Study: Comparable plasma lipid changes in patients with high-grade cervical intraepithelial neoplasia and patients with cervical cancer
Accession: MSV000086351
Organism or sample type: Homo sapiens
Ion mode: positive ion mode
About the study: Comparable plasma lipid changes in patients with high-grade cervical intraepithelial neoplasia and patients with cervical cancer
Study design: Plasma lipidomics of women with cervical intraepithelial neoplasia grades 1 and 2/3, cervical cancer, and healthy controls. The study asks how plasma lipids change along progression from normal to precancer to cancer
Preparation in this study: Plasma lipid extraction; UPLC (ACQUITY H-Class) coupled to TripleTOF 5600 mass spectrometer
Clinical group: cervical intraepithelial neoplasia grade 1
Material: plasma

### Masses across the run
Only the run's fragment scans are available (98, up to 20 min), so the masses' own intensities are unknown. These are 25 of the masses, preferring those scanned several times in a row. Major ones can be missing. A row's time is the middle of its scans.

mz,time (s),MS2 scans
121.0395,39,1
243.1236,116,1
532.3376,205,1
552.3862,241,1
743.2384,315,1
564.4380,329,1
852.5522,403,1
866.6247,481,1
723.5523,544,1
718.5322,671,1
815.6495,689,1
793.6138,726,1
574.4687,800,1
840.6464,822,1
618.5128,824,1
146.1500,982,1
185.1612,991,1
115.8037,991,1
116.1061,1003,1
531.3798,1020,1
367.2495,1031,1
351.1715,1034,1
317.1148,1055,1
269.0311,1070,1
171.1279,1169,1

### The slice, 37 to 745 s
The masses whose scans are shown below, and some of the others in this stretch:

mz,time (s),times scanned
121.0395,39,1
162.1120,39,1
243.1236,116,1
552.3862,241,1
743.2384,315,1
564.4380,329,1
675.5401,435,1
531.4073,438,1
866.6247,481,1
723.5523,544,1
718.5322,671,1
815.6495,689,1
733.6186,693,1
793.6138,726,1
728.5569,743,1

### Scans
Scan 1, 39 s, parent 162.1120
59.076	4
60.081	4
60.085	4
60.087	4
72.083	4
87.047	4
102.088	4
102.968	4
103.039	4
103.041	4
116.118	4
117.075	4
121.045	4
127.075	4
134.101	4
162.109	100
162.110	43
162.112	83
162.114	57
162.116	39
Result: Ion formula probably C7H16NO3+.

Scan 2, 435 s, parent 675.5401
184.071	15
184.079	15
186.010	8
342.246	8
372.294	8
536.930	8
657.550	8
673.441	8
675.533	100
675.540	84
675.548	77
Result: Ion formula probably C37H76N2O6P+.

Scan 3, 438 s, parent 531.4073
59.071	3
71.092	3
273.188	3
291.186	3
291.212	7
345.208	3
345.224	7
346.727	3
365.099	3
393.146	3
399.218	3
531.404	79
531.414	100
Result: Ion formula probably C30H59O5S+. This scan alone may not settle the call.

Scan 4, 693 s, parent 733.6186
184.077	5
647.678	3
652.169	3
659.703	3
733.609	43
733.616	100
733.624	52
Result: Likely formula C41H85N2O6P ([M+H]+, ion C41H86N2O6P+).

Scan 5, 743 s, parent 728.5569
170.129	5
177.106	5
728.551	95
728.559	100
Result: Ion formula probably C41H79NO7P+. Likely class: Glycerophospholipids. This scan alone may not settle the call.

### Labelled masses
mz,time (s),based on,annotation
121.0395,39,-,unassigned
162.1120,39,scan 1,tentatively C7H16NO3+
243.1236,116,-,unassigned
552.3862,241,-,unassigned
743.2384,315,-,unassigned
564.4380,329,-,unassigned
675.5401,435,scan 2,tentatively C37H76N2O6P+
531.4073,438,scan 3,tentatively C30H59O5S+
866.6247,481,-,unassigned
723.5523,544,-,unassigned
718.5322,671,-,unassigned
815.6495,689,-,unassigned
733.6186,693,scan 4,probably C41H85N2O6P [M+H]+
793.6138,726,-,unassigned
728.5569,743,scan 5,tentatively C41H79NO7P+